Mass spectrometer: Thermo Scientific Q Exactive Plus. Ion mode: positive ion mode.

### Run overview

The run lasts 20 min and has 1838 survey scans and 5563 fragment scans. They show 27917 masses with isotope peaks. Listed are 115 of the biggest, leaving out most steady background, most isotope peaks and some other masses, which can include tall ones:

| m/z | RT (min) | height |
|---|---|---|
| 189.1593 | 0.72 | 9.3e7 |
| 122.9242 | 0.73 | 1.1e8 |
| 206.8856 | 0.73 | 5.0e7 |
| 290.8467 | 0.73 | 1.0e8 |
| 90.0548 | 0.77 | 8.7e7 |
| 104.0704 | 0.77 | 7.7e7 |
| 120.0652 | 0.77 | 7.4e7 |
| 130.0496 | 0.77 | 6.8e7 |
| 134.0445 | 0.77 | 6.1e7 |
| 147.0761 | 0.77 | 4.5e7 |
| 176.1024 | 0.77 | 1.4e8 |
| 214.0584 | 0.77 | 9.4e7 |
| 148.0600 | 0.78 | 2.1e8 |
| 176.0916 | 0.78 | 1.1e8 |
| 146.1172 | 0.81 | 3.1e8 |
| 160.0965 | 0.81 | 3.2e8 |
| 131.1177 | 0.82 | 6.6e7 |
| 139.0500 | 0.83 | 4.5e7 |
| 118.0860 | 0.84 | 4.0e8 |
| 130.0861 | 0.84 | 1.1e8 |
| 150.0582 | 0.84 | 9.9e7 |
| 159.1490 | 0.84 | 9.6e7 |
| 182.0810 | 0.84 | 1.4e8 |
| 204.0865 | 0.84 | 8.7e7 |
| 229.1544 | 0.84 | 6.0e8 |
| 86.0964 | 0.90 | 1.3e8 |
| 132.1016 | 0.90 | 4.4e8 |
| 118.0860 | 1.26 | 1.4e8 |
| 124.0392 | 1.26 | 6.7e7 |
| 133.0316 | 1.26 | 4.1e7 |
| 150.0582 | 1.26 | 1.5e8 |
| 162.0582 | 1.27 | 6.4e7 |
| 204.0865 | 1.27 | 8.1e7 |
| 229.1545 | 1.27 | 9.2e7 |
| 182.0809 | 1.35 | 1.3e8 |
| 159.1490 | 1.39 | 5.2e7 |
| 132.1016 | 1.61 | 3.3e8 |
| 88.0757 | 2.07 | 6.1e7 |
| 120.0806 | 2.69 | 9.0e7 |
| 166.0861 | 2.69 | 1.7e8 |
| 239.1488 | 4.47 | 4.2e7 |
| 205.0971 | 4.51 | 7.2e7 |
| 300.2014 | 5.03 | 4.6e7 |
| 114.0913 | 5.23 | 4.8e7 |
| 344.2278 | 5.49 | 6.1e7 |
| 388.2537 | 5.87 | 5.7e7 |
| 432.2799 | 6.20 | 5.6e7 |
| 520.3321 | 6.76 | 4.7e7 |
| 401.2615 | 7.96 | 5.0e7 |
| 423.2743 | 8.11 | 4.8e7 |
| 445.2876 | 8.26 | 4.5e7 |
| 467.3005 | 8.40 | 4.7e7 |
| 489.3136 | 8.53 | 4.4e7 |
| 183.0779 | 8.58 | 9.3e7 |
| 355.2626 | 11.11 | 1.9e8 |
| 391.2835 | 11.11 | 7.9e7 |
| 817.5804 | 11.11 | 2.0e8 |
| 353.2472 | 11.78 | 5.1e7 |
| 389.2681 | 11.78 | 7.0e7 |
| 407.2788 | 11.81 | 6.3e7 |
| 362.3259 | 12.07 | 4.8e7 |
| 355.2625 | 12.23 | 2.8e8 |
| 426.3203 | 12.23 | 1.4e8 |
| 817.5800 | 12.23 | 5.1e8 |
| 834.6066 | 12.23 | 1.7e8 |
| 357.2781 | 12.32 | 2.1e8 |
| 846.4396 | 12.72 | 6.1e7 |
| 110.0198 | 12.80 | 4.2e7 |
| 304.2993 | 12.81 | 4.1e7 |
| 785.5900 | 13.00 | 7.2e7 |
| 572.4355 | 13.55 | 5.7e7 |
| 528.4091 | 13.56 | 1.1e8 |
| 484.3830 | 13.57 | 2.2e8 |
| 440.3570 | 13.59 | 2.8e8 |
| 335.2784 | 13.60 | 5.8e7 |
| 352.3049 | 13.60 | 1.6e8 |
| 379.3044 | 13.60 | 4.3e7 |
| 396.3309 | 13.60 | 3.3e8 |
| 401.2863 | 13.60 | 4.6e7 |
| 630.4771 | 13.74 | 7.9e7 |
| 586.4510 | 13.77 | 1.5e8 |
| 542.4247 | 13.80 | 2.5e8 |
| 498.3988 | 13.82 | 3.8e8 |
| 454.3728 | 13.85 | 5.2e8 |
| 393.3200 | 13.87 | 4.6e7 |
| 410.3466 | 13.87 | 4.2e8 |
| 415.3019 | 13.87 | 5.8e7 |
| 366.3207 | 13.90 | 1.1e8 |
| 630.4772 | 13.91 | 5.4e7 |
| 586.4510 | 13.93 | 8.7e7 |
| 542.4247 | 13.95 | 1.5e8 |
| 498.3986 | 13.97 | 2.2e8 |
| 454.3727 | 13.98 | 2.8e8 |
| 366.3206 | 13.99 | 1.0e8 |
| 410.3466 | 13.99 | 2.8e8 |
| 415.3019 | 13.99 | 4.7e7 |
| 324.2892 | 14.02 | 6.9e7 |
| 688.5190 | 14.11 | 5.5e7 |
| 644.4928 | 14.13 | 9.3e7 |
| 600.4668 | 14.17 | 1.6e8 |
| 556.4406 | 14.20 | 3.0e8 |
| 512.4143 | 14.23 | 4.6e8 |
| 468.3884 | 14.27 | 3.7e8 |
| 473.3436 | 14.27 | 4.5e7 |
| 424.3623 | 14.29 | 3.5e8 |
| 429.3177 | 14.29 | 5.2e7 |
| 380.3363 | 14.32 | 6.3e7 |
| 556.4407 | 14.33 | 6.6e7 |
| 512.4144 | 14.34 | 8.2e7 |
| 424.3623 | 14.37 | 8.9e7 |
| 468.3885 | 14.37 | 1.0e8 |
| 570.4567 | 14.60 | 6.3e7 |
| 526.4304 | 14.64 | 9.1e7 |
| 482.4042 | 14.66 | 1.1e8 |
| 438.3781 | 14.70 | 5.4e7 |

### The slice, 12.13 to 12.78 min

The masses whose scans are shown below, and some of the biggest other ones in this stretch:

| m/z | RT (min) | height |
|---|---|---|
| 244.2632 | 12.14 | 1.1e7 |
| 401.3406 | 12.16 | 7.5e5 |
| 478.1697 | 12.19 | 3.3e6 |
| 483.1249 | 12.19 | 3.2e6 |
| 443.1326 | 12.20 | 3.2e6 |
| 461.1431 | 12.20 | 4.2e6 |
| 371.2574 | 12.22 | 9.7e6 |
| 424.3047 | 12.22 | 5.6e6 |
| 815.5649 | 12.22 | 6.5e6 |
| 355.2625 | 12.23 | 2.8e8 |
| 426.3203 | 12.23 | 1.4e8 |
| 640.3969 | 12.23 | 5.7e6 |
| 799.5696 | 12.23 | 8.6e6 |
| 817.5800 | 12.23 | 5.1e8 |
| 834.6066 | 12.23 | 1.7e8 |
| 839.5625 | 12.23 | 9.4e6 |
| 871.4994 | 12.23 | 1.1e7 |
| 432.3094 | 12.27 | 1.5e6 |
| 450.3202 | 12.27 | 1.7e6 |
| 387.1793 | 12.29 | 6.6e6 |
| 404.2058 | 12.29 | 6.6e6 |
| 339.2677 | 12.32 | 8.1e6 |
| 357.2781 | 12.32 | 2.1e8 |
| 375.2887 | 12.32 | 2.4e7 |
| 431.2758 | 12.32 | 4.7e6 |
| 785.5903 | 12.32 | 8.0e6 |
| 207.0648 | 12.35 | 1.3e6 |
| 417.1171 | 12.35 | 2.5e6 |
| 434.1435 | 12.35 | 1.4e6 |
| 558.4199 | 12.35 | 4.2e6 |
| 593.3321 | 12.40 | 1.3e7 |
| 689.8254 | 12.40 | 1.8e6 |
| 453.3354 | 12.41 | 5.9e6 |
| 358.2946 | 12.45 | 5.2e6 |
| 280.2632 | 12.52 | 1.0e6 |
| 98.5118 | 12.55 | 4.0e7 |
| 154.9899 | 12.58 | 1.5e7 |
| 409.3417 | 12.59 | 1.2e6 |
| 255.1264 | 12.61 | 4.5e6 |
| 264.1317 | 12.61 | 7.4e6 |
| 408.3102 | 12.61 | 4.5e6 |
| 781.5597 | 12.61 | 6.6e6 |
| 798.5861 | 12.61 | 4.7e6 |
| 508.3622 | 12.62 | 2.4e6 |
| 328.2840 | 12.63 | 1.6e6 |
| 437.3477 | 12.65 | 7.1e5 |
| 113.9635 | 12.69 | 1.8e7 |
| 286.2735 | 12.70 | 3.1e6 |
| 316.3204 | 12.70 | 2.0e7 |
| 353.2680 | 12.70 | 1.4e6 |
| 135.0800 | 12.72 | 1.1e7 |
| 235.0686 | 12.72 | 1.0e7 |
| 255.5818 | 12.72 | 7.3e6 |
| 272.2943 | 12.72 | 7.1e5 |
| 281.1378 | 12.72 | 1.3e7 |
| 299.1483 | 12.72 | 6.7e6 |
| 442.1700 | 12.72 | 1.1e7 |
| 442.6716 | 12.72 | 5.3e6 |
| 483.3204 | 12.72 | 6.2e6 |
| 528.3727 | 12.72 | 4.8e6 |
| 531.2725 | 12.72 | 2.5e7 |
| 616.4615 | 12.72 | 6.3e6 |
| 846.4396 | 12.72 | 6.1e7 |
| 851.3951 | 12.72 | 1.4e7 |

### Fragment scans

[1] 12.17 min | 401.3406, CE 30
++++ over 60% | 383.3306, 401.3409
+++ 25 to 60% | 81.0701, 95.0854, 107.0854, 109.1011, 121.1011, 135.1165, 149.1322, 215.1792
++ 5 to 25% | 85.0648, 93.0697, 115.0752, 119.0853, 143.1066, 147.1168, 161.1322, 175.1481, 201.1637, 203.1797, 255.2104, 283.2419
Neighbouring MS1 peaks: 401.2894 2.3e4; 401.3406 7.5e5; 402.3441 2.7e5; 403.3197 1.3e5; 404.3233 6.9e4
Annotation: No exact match. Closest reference: 24(S)-hydroxycholesterol, CC(C)C(O)CCC(C)C1CCC2C3CC=C4CC(O)CCC4(C)C3CCC12C ([M+H-H2O]+ 385.3465), shifted by +15.9949 (+O). 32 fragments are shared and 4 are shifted. That gives C27H45O2+. Likely change: an extra oxygen (hydroxylated or oxidized form). The scaffold is a hypothesis.
Peak assignments:
- 81.0701 C6H9+
- 85.0648 C5H9O+
- 93.0697 C7H9+
- 95.0854 C7H11+
- 107.0854 C8H11+
- 109.1011 C8H13+
- 115.0752 C6H11O2+
- 119.0853 C9H11+
- 121.1011 C9H13+
- 135.1165 C10H15+
- 143.1066 C8H15O2+
- 147.1168 C11H15+
- 149.1322 C11H17+
- 161.1322 C12H17+
- 175.1481 C13H19+
- 201.1637 C15H21+
- 203.1797 C15H23+
- 215.1792 C16H23+
- 255.2104 C19H27+
- 283.2419 C21H31+
- 383.3306 C27H43O+
- 401.3409 precursor

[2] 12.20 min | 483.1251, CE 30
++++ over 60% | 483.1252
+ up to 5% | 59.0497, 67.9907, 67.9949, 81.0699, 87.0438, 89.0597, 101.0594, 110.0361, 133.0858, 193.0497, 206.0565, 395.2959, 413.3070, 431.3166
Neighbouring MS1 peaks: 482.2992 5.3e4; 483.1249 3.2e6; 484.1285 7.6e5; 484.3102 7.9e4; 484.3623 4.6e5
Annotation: Likely formula C23H24O10 ([M+Na]+, ion C23H24NaO10+). Estimated probability 0.92. Likely class: Carboxylic acids and derivatives. This ion alone may not settle the call.
Peak assignments:
- 59.0497 C3H7O+
- 81.0699 C6H9+
- 87.0438 C4H7O2+
- 89.0597 C4H9O2+
- 101.0594 C5H9O2+
- 110.0361 C6H6O2+•
- 133.0858 C6H13O3+
- 193.0497 C10H9O4+
- 206.0565 C11H10O4+•
- 483.1252 precursor

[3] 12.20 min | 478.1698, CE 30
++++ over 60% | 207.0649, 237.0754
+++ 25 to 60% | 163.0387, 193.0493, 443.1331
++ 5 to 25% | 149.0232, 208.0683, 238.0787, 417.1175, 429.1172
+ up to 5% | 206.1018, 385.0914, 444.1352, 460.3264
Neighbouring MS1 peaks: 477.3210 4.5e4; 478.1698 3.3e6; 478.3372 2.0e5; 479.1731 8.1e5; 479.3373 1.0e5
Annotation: Appears at about the same time as scan 2, and together they fit one molecule, C23H24O10, as [M+Na]+ there and [M+NH4]+ here. The ion is then C23H28NO10+.
Peak assignments:
- 149.0232 C8H5O3+
- 163.0387 C9H7O3+
- 193.0493 C10H9O4+
- 207.0649 C11H11O4+
- 237.0754 C12H13O5+
- 417.1175 C21H21O9+
- 429.1172 C22H21O9+
- 443.1331 C23H23O9+

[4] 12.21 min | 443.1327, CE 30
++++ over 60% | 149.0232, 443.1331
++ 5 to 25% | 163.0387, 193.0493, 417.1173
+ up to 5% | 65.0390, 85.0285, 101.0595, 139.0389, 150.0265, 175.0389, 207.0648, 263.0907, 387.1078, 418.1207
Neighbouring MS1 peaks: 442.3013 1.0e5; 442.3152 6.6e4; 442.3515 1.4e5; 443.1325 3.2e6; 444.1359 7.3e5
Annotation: Composition C23H23O9+; not identified further. This ion alone may not settle the call. Estimated probability 0.96.
Peak assignments:
- 101.0595 C5H9O2+
- 149.0232 C8H5O3+
- 163.0387 C9H7O3+
- 193.0493 C10H9O4+
- 417.1173 C21H21O9+
- 443.1331 precursor

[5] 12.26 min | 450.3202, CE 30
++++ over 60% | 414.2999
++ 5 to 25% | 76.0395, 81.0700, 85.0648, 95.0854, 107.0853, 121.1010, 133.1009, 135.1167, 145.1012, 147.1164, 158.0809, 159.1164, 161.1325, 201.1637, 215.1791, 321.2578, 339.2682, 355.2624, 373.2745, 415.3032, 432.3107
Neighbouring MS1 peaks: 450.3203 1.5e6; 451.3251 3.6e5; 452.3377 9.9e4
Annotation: Level 2: Glycoursodeoxycholic acid | C26H43NO5 | [M+H]+ | CC(CCC(=O)NCC(=O)O)C1CCC2C3C(O)CC4CC(O)CCC4(C)C3CCC12C Could also be glycodeoxycholic acid (CC(CCC(=O)NCC(=O)O)C1CCC2C3CCC4CC(O)CCC4(C)C3CC(O)C12C). Compound class: Lipids and lipid-like molecules / Steroids and steroid derivatives.
Peak assignments:
- 76.0395 C2H6NO2+
- 81.0700 C6H9+
- 85.0648 C5H9O+
- 95.0854 C7H11+
- 107.0853 C8H11+
- 121.1010 C9H13+
- 133.1009 C10H13+
- 135.1167 C10H15+
- 145.1012 C11H13+
- 147.1164 C11H15+
- 158.0809 C7H12NO3+
- 159.1164 C12H15+
- 161.1325 C12H17+
- 201.1637 C15H21+
- 215.1791 C16H23+
- 321.2578 C24H33+
- 339.2682 C24H35O+
- 414.2999 C26H40NO3+
- 432.3107 C26H42NO4+

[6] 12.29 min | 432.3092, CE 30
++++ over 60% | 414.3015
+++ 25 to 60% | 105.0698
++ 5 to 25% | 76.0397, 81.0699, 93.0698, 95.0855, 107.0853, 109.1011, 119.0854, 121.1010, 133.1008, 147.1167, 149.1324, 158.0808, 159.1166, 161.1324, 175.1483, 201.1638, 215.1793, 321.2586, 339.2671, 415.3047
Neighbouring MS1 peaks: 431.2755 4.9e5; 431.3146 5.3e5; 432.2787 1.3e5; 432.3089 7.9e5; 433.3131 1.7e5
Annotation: Elutes with scan 5, and the two masses fit one molecule, C26H43NO5, as [M+H]+ there and [M+H-H2O]+ here. So this ion is probably C26H42NO4+.
Peak assignments:
- 76.0397 C2H6NO2+
- 81.0699 C6H9+
- 93.0698 C7H9+
- 95.0855 C7H11+
- 105.0698 C8H9+
- 107.0853 C8H11+
- 109.1011 C8H13+
- 119.0854 C9H11+
- 121.1010 C9H13+
- 133.1008 C10H13+
- 147.1167 C11H15+
- 149.1324 C11H17+
- 158.0808 C7H12NO3+
- 159.1166 C12H15+
- 161.1324 C12H17+
- 175.1483 C13H19+
- 201.1638 C15H21+
- 215.1793 C16H23+
- 321.2586 C24H33+
- 339.2671 C24H35O+
- 414.3015 C26H40NO3+

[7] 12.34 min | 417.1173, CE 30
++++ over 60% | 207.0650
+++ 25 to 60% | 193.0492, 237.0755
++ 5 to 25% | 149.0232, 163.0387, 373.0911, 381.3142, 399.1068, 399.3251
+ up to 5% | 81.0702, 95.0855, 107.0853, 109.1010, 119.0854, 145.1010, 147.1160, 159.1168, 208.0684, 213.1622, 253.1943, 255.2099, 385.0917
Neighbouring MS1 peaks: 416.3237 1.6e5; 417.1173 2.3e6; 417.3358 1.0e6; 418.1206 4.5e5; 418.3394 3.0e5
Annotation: [M+H]+ of C21H20O9; best candidate, uncertain: COC(=O)c1ccc(C(=O)OCCOC(=O)c2ccc(C(=O)OCCO)cc2)cc1. Estimated probability 0.63.
Ranked candidates for C21H20O9 [M+H]+:
- COC(=O)c1ccc(C(=O)OCCOC(=O)c2ccc(C(=O)OCCO)cc2)cc1, p=0.63
- not listed, p=0.37
Peak assignments:
- 145.1010 C11H13+
- 149.0232 C8H5O3+
- 159.1168 C12H15+
- 163.0387 C9H7O3+
- 193.0492 C10H9O4+
- 207.0650 C11H11O4+
- 237.0755 C12H13O5+
- 373.0911 C19H17O8+
- 399.1068 C21H19O8+

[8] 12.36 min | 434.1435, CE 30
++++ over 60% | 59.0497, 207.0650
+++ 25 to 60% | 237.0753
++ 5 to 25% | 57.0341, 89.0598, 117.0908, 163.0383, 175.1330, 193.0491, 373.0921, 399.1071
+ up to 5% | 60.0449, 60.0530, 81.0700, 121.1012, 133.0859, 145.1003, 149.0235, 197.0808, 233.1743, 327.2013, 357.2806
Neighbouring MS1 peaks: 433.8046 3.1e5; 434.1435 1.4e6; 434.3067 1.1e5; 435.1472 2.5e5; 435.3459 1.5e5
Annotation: Comes out with scan 7, and the two masses fit one molecule, C21H20O9, as [M+H]+ there and [M+NH4]+ here. The ion is then C21H24NO9+.
Peak assignments:
- 57.0341 C3H5O+
- 59.0497 C3H7O+
- 89.0598 C4H9O2+
- 117.0908 C6H13O2+
- 121.1012 C9H13+
- 133.0859 C6H13O3+
- 149.0235 C8H5O3+
- 163.0383 C9H7O3+
- 193.0491 C10H9O4+
- 207.0650 C11H11O4+
- 237.0753 C12H13O5+
- 373.0921 C19H17O8+
- 399.1071 C21H19O8+

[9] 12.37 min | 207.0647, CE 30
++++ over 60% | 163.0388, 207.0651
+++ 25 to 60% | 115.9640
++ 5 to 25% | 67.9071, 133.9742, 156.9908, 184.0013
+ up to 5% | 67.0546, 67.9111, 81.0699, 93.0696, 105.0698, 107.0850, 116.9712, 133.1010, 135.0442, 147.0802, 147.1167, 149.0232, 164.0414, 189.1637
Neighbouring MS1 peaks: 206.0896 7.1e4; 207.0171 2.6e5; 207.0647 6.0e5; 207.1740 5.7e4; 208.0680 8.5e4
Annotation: Best ion formula, uncertain: C11H11O4+. Estimated probability 0.90.
Peak assignments:
- 163.0388 C9H7O3+
- 207.0651 precursor

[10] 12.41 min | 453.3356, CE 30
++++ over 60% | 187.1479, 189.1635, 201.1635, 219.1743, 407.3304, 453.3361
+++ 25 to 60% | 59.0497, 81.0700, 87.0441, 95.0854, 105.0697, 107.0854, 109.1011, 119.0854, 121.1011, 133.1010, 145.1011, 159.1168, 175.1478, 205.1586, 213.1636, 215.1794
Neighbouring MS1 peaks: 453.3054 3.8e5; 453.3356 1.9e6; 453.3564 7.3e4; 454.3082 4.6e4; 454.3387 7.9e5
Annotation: Composition C30H45O3+; not identified further. Estimated probability 1.00. Likely class: Prenol lipids.
Peak assignments:
- 59.0497 C3H7O+
- 81.0700 C6H9+
- 87.0441 C4H7O2+
- 95.0854 C7H11+
- 105.0697 C8H9+
- 107.0854 C8H11+
- 109.1011 C8H13+
- 119.0854 C9H11+
- 121.1011 C9H13+
- 133.1010 C10H13+
- 145.1011 C11H13+
- 159.1168 C12H15+
- 175.1478 C13H19+
- 187.1479 C14H19+
- 189.1635 C14H21+
- 201.1635 C15H21+
- 205.1586 C14H21O+
- 213.1636 C16H21+
- 215.1794 C16H23+
- 219.1743 C15H23O+
- 407.3304 C29H43O+
- 453.3361 precursor

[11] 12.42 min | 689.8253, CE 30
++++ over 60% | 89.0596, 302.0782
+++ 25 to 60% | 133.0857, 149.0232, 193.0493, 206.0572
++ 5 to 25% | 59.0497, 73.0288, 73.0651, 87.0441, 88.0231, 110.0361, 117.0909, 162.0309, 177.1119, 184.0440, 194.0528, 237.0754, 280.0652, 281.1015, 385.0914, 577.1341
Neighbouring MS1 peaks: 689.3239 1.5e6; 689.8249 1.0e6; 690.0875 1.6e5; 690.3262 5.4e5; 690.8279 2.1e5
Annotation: By mass alone: 133.0857 C6H13O3+, 117.0909 C6H13O2+, 89.0596 C4H9O2+, 87.0441 C4H7O2+, 73.0651 C4H9O+, 73.0288 C3H5O2+, 59.0497 C3H7O+. Possible markers: 133.0857 (polyethylene glycol unit), 89.0596 (polyethylene glycol unit). The spectrum may be mixed.

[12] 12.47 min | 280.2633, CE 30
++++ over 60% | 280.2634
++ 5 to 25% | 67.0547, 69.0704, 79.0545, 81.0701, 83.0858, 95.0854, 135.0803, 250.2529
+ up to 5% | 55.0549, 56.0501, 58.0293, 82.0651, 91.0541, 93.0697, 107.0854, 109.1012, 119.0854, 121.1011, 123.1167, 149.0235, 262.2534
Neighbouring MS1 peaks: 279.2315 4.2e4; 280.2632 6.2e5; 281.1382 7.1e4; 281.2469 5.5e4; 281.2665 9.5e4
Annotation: Composition C18H34NO+; not identified further. Estimated probability 0.99.
Peak assignments:
- 55.0549 C4H7+
- 56.0501 C3H6N+
- 58.0293 C2H4NO+
- 67.0547 C5H7+
- 69.0704 C5H9+
- 79.0545 C6H7+
- 81.0701 C6H9+
- 82.0651 C5H8N+
- 83.0858 C6H11+
- 91.0541 C7H7+
- 93.0697 C7H9+
- 95.0854 C7H11+
- 107.0854 C8H11+
- 109.1012 C8H13+
- 119.0854 C9H11+
- 121.1011 C9H13+
- 123.1167 C9H15+
- 135.0803 C9H11O+
- 250.2529 C17H32N+
- 262.2534 C18H32N+
- 280.2634 precursor

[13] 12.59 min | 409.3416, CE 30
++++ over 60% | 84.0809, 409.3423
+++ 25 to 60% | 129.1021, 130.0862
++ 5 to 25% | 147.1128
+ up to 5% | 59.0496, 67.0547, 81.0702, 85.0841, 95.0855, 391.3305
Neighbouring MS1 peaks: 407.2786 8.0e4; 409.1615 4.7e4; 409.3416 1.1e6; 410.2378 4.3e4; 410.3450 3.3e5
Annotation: C24H44N2O3, seen as [M+H]+: FA 18:2 amide of lysine. Compound class: N-acyl amide.
Peak assignments:
- 67.0547 C5H7+
- 81.0702 C6H9+
- 84.0809 C5H10N+
- 95.0855 C7H11+
- 129.1021 C6H13N2O+
- 130.0862 C6H12NO2+
- 147.1128 C6H15N2O2+
- 391.3305 C24H43N2O2+
- 409.3423 precursor

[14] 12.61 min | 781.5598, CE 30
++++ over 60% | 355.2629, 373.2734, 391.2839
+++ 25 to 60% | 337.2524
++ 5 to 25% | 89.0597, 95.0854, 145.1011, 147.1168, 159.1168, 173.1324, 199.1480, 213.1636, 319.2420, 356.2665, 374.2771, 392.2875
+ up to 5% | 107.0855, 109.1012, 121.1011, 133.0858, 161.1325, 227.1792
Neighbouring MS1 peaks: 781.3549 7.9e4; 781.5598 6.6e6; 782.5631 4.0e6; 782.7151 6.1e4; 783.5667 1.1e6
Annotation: Composition C48H77O8+; not identified further. Estimated probability 0.98. Likely class: Steroids and steroid derivatives.
Peak assignments:
- 95.0854 C7H11+
- 107.0855 C8H11+
- 109.1012 C8H13+
- 121.1011 C9H13+
- 145.1011 C11H13+
- 147.1168 C11H15+
- 159.1168 C12H15+
- 161.1325 C12H17+
- 173.1324 C13H17+
- 199.1480 C15H19+
- 213.1636 C16H21+
- 227.1792 C17H23+
- 319.2420 C24H31+
- 337.2524 C24H33O+
- 355.2629 C24H35O2+
- 373.2734 C24H37O3+
- 391.2839 C24H39O4+

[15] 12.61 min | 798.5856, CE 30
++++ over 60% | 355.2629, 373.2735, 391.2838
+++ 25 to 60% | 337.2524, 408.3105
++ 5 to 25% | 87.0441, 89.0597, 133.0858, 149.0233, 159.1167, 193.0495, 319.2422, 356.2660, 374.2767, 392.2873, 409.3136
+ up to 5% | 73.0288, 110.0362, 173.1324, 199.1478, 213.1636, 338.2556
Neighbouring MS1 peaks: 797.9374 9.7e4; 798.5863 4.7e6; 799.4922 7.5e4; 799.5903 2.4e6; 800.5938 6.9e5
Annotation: Tentatively 7alpha-hydroxy-3-oxo-5beta-cholan-24-oate, CC(CCC(=O)O)C1CCC2C3C(O)CC4CC(=O)CCC4(C)C3CCC12C or a related isomer (C24H38O4, [2M+NH4]+). Estimated probability 0.63. Likely class: Steroids and steroid derivatives. This ion alone may not settle the call.
Peak assignments:
- 73.0288 C3H5O2+
- 87.0441 C4H7O2+
- 149.0233 C8H5O3+
- 159.1167 C12H15+
- 173.1324 C13H17+
- 193.0495 C10H9O4+
- 199.1478 C15H19+
- 213.1636 C16H21+
- 319.2422 C24H31+
- 337.2524 C24H33O+
- 355.2629 C24H35O2+
- 373.2735 C24H37O3+
- 391.2838 C24H39O4+
- 408.3105 C24H42NO4+

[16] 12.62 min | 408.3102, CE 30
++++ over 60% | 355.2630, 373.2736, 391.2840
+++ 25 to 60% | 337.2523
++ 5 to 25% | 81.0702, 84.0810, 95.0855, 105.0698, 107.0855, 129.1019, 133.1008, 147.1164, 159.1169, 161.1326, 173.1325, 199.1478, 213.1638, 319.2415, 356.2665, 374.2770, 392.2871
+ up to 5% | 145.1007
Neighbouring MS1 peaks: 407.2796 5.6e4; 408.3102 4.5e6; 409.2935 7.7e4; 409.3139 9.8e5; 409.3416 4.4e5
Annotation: Elutes with scan 15, and the two masses fit one molecule, C24H38O4, as [2M+NH4]+ there and [M+NH4]+ here. So this ion is probably C24H42NO4+.
Peak assignments:
- 81.0702 C6H9+
- 95.0855 C7H11+
- 105.0698 C8H9+
- 107.0855 C8H11+
- 133.1008 C10H13+
- 145.1007 C11H13+
- 147.1164 C11H15+
- 159.1169 C12H15+
- 161.1326 C12H17+
- 173.1325 C13H17+
- 199.1478 C15H19+
- 213.1638 C16H21+
- 319.2415 C24H31+
- 337.2523 C24H33O+
- 355.2630 C24H35O2+
- 373.2736 C24H37O3+
- 391.2840 C24H39O4+

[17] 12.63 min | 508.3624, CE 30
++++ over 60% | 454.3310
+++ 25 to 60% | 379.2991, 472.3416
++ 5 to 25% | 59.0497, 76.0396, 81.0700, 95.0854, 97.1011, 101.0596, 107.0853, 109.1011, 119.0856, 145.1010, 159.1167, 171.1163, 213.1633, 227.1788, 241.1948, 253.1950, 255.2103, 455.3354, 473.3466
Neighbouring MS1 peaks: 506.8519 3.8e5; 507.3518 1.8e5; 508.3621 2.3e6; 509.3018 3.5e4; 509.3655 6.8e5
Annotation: Likely formula C29H49NO6 ([M+H]+, ion C29H50NO6+). Estimated probability 0.95. Likely class: Steroids and steroid derivatives.
Peak assignments:
- 59.0497 C3H7O+
- 76.0396 C2H6NO2+
- 81.0700 C6H9+
- 95.0854 C7H11+
- 97.1011 C7H13+
- 101.0596 C5H9O2+
- 107.0853 C8H11+
- 109.1011 C8H13+
- 119.0856 C9H11+
- 145.1010 C11H13+
- 159.1167 C12H15+
- 171.1163 C13H15+
- 213.1633 C16H21+
- 227.1788 C17H23+
- 241.1948 C18H25+
- 253.1950 C19H25+
- 255.2103 C19H27+
- 379.2991 C27H39O+
- 454.3310 C29H44NO3+
- 472.3416 C29H46NO4+

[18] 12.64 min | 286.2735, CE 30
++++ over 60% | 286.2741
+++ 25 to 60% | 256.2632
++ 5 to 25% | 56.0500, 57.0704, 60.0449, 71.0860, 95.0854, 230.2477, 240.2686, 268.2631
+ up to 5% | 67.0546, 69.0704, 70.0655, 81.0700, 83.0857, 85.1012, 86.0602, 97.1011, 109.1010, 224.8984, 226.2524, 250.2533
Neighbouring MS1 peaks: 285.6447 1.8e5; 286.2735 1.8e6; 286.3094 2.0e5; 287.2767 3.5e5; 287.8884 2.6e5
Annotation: Composition C17H36NO2+; not identified further. Estimated probability 1.00. Likely class: Organooxygen compounds.
Peak assignments:
- 56.0500 C3H6N+
- 57.0704 C4H9+
- 60.0449 C2H6NO+
- 67.0546 C5H7+
- 69.0704 C5H9+
- 70.0655 C4H8N+
- 71.0860 C5H11+
- 81.0700 C6H9+
- 83.0857 C6H11+
- 85.1012 C6H13+
- 86.0602 C4H8NO+
- 95.0854 C7H11+
- 97.1011 C7H13+
- 109.1010 C8H13+
- 226.2524 C15H32N+
- 230.2477 C14H32NO+
- 240.2686 C16H34N+
- 250.2533 C17H32N+
- 256.2632 C16H34NO+
- 268.2631 C17H34NO+
- 286.2741 precursor

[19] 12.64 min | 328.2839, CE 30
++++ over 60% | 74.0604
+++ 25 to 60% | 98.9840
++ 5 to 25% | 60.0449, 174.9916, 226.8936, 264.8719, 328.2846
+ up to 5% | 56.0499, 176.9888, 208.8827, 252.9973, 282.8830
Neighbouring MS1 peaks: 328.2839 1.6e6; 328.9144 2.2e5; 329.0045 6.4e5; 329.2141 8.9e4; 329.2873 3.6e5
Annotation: Best ion formula, uncertain: C19H38NO3+. This ion alone may not settle the call. Estimated probability 0.74.
Peak assignments:
- 60.0449 C2H6NO+
- 74.0604 C3H8NO+
- 328.2846 precursor

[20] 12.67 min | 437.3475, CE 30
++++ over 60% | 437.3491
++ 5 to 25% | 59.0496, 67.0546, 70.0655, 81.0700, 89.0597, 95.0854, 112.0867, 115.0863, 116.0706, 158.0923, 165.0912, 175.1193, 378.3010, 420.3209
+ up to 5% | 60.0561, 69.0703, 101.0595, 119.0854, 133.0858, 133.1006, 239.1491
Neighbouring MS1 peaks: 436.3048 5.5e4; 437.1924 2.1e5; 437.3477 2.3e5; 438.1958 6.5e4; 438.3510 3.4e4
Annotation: Likely formula C24H44N4O3 ([M+H]+, ion C24H45N4O3+). Estimated probability 0.95. Likely class: Carboxylic acids and derivatives.
Peak assignments:
- 59.0496 C3H7O+
- 67.0546 C5H7+
- 69.0703 C5H9+
- 70.0655 C4H8N+
- 81.0700 C6H9+
- 95.0854 C7H11+
- 101.0595 C5H9O2+
- 112.0867 C5H10N3+
- 115.0863 C5H11N2O+
- 116.0706 C5H10NO2+
- 119.0854 C9H11+
- 133.1006 C10H13+
- 158.0923 C6H12N3O2+
- 165.0912 C10H13O2+
- 175.1193 C6H15N4O2+
- 239.1491 C11H19N4O2+
- 378.3010 C23H40NO3+
- 420.3209 C24H42N3O3+
- 437.3491 precursor

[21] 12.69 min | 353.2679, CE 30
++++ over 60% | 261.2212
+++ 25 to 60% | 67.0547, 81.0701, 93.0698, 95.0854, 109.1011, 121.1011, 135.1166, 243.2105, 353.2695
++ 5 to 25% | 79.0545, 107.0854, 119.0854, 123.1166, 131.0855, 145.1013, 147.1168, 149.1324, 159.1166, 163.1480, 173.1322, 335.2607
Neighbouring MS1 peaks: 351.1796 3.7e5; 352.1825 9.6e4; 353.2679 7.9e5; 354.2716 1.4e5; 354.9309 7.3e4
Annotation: [M+H]+ of MG 18:3, C21H36O4. Estimated probability 0.93.
Peak assignments:
- 67.0547 C5H7+
- 79.0545 C6H7+
- 81.0701 C6H9+
- 93.0698 C7H9+
- 95.0854 C7H11+
- 107.0854 C8H11+
- 109.1011 C8H13+
- 119.0854 C9H11+
- 121.1011 C9H13+
- 123.1166 C9H15+
- 131.0855 C10H11+
- 135.1166 C10H15+
- 145.1013 C11H13+
- 147.1168 C11H15+
- 149.1324 C11H17+
- 159.1166 C12H15+
- 163.1480 C12H19+
- 173.1322 C13H17+
- 243.2105 C18H27+
- 261.2212 C18H29O+
- 353.2695 precursor

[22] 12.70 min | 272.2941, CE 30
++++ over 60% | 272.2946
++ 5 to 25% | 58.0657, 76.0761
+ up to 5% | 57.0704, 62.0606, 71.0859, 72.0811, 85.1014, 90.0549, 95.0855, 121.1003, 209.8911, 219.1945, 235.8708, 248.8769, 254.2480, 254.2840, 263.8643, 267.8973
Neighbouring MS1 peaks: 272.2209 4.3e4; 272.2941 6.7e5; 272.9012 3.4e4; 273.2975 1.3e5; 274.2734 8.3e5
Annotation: Likely formula C17H37NO ([M+H]+, ion C17H38NO+). Estimated probability 0.71. Likely class: Organonitrogen compounds.
Peak assignments:
- 57.0704 C4H9+
- 58.0657 C3H8N+
- 62.0606 C2H8NO+
- 71.0859 C5H11+
- 72.0811 C4H10N+
- 76.0761 C3H10NO+
- 85.1014 C6H13+
- 95.0855 C7H11+
- 254.2840 C17H36N+
- 272.2946 precursor

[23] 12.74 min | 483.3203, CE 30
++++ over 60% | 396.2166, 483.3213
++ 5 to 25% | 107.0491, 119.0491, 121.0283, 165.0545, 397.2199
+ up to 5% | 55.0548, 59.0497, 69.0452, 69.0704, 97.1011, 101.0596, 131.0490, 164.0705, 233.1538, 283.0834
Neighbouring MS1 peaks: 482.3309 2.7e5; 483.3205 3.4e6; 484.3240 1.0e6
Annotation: Level 2: Otilonium | C29H43N2O4 | [M]+ | CCCCCCCCOc1ccccc1C(=O)Nc1ccc(C(=O)OCC[N+](C)(CC)CC)cc1. Belongs to Benzene and substituted derivatives.
Peak assignments:
- 55.0548 C4H7+
- 69.0704 C5H9+
- 97.1011 C7H13+
- 107.0491 C7H7O+
- 119.0491 C8H7O+
- 121.0283 C7H5O2+
- 131.0490 C9H7O+
- 164.0705 C9H10NO2+
- 165.0545 C9H9O3+
- 233.1538 C15H21O2+ (piece *C(=O)c1ccccc1OCCCCCCCC)
- 396.2166 C24H30NO4+ (piece *CCOC(=O)c1ccc(NC(=O)c2ccccc2OCCCCCCCC)cc1)
- 483.3213 precursor

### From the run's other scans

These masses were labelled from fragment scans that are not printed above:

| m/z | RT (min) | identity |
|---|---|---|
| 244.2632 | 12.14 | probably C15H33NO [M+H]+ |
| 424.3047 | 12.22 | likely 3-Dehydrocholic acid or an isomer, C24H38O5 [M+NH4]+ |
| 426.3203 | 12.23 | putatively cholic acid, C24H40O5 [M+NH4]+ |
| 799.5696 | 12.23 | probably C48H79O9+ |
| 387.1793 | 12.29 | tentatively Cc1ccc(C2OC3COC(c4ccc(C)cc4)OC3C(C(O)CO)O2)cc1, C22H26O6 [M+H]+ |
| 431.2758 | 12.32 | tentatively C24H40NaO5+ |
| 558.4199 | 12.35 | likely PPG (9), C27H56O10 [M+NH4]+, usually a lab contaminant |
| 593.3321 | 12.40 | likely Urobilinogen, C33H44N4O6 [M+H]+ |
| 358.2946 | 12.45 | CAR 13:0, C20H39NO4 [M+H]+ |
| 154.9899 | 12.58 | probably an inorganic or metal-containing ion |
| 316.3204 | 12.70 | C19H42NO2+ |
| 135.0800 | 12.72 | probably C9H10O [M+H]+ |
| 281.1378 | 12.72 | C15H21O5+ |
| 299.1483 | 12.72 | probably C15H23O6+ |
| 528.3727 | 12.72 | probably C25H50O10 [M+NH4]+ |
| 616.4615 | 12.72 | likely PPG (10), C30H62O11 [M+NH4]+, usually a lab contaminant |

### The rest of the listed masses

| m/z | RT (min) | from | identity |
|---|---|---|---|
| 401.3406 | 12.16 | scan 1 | C27H45O2+ |
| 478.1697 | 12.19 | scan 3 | probably C23H24O10 [M+NH4]+ |
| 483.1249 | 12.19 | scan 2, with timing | probably [M+Na]+ of the molecule that gives 478.1697 (C23H24O10) |
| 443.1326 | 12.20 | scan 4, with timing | probably [M+H-H2O]+ of the molecule that gives 478.1697 (C23H24O10) |
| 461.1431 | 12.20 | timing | probably [M+H]+ of the molecule that gives 478.1697 (C23H24O10) |
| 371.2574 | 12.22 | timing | probably [M+H-2H2O]+ of the molecule that gives 424.3047 (likely 3-Dehydrocholic acid or an isomer) |
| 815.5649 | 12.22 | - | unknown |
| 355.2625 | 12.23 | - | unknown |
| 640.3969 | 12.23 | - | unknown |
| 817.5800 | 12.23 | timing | probably [2M+H]+ of the molecule that gives 426.3203 (putatively cholic acid) |
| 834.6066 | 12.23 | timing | probably [2M+NH4]+ of the molecule that gives 426.3203 (putatively cholic acid) |
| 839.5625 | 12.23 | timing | probably [2M+Na]+ of the molecule that gives 426.3203 (putatively cholic acid) |
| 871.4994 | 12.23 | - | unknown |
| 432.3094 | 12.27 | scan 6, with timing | probably [M+H-H2O]+ of the molecule that gives 450.3202 (putatively Glycoursodeoxycholic acid or an isomer) |
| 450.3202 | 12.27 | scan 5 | putatively Glycoursodeoxycholic acid or an isomer, C26H43NO5 [M+H]+ |
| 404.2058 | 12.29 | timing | probably [M+NH4]+ of the molecule that gives 387.1793 (C22H26O6) |
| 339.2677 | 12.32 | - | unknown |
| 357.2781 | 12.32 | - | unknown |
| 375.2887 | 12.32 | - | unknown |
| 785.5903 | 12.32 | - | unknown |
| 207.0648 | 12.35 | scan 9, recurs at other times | tentatively C11H11O4+ (perhaps background, or a peak's tail) |
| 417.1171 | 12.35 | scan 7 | tentatively COC(=O)c1ccc(C(=O)OCCOC(=O)c2ccc(C(=O)OCCO)cc2)cc1, C21H20O9 [M+H]+, usually a lab contaminant |
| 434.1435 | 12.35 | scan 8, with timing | probably [M+NH4]+ of the molecule that gives 417.1171 (C21H20O9), usually a lab contaminant |
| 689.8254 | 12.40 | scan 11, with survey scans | probably an isotope peak of 689.3239 |
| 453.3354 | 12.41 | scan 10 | C30H45O3+ |
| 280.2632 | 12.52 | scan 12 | C18H34NO+ |
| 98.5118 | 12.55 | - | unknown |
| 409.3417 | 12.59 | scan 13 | putatively FA 18:2 amide of lysine, C24H44N2O3 [M+H]+ |
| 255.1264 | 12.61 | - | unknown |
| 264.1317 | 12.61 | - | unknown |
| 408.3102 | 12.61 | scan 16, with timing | probably [M+NH4]+ of the molecule that gives 798.5861 (tentatively 7alpha-hydroxy-3-oxo-5beta-cholan-24-oate or an isomer) |
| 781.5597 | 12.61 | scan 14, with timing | probably [2M+H]+ of the molecule that gives 798.5861 (tentatively 7alpha-hydroxy-3-oxo-5beta-cholan-24-oate or an isomer) |
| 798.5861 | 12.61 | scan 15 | tentatively 7alpha-hydroxy-3-oxo-5beta-cholan-24-oate or an isomer, C24H38O4 [2M+NH4]+ |
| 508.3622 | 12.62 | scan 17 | probably C29H49NO6 [M+H]+ |
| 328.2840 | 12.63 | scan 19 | tentatively C19H38NO3+ |
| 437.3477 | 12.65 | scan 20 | probably C24H44N4O3 [M+H]+ |
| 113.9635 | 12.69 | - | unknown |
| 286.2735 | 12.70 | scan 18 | C17H36NO2+ |
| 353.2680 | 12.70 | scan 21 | MG 18:3, C21H36O4 [M+H]+ |
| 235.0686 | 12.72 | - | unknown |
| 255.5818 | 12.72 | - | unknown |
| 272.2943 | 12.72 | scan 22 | probably C17H37NO [M+H]+ |
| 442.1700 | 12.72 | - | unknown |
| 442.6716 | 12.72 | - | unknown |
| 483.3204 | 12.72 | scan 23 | putatively Otilonium, C29H43N2O4 [M]+ |
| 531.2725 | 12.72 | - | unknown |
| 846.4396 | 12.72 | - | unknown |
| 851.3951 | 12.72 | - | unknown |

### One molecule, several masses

- At 12.19 min, 4 masses probably come from one molecule, C23H24O10: 478.1697 [M+NH4]+, 461.1431 [M+H]+, 483.1249 [M+Na]+ and 443.1326 [M+H-H2O]+.
- At 12.22 min, 2 masses probably come from one molecule, likely 3-Dehydrocholic acid or an isomer (C24H38O5): 424.3047 [M+NH4]+ and 371.2574 [M+H-2H2O]+.
- At 12.23 min, 4 masses probably come from one molecule, putatively cholic acid (C24H40O5): 426.3203 [M+NH4]+, 817.5800 [2M+H]+, 839.5625 [2M+Na]+ and 834.6066 [2M+NH4]+.
- At 12.27 min, 2 masses probably come from one molecule, putatively Glycoursodeoxycholic acid or an isomer (C26H43NO5): 450.3202 [M+H]+ and 432.3094 [M+H-H2O]+.
- At 12.29 min, 2 masses probably come from one molecule, tentatively Cc1ccc(C2OC3COC(c4ccc(C)cc4)OC3C(C(O)CO)O2)cc1 (C22H26O6): 387.1793 [M+H]+ and 404.2058 [M+NH4]+.
- At 12.35 min, 2 masses probably come from one molecule, tentatively COC(=O)c1ccc(C(=O)OCCOC(=O)c2ccc(C(=O)OCCO)cc2)cc1 (C21H20O9), usually a lab contaminant: 417.1171 [M+H]+ and 434.1435 [M+NH4]+.
- At 12.61 min, 3 masses probably come from one molecule, tentatively 7alpha-hydroxy-3-oxo-5beta-cholan-24-oate or an isomer (C24H38O4): 798.5861 [2M+NH4]+, 408.3102 [M+NH4]+ and 781.5597 [2M+H]+.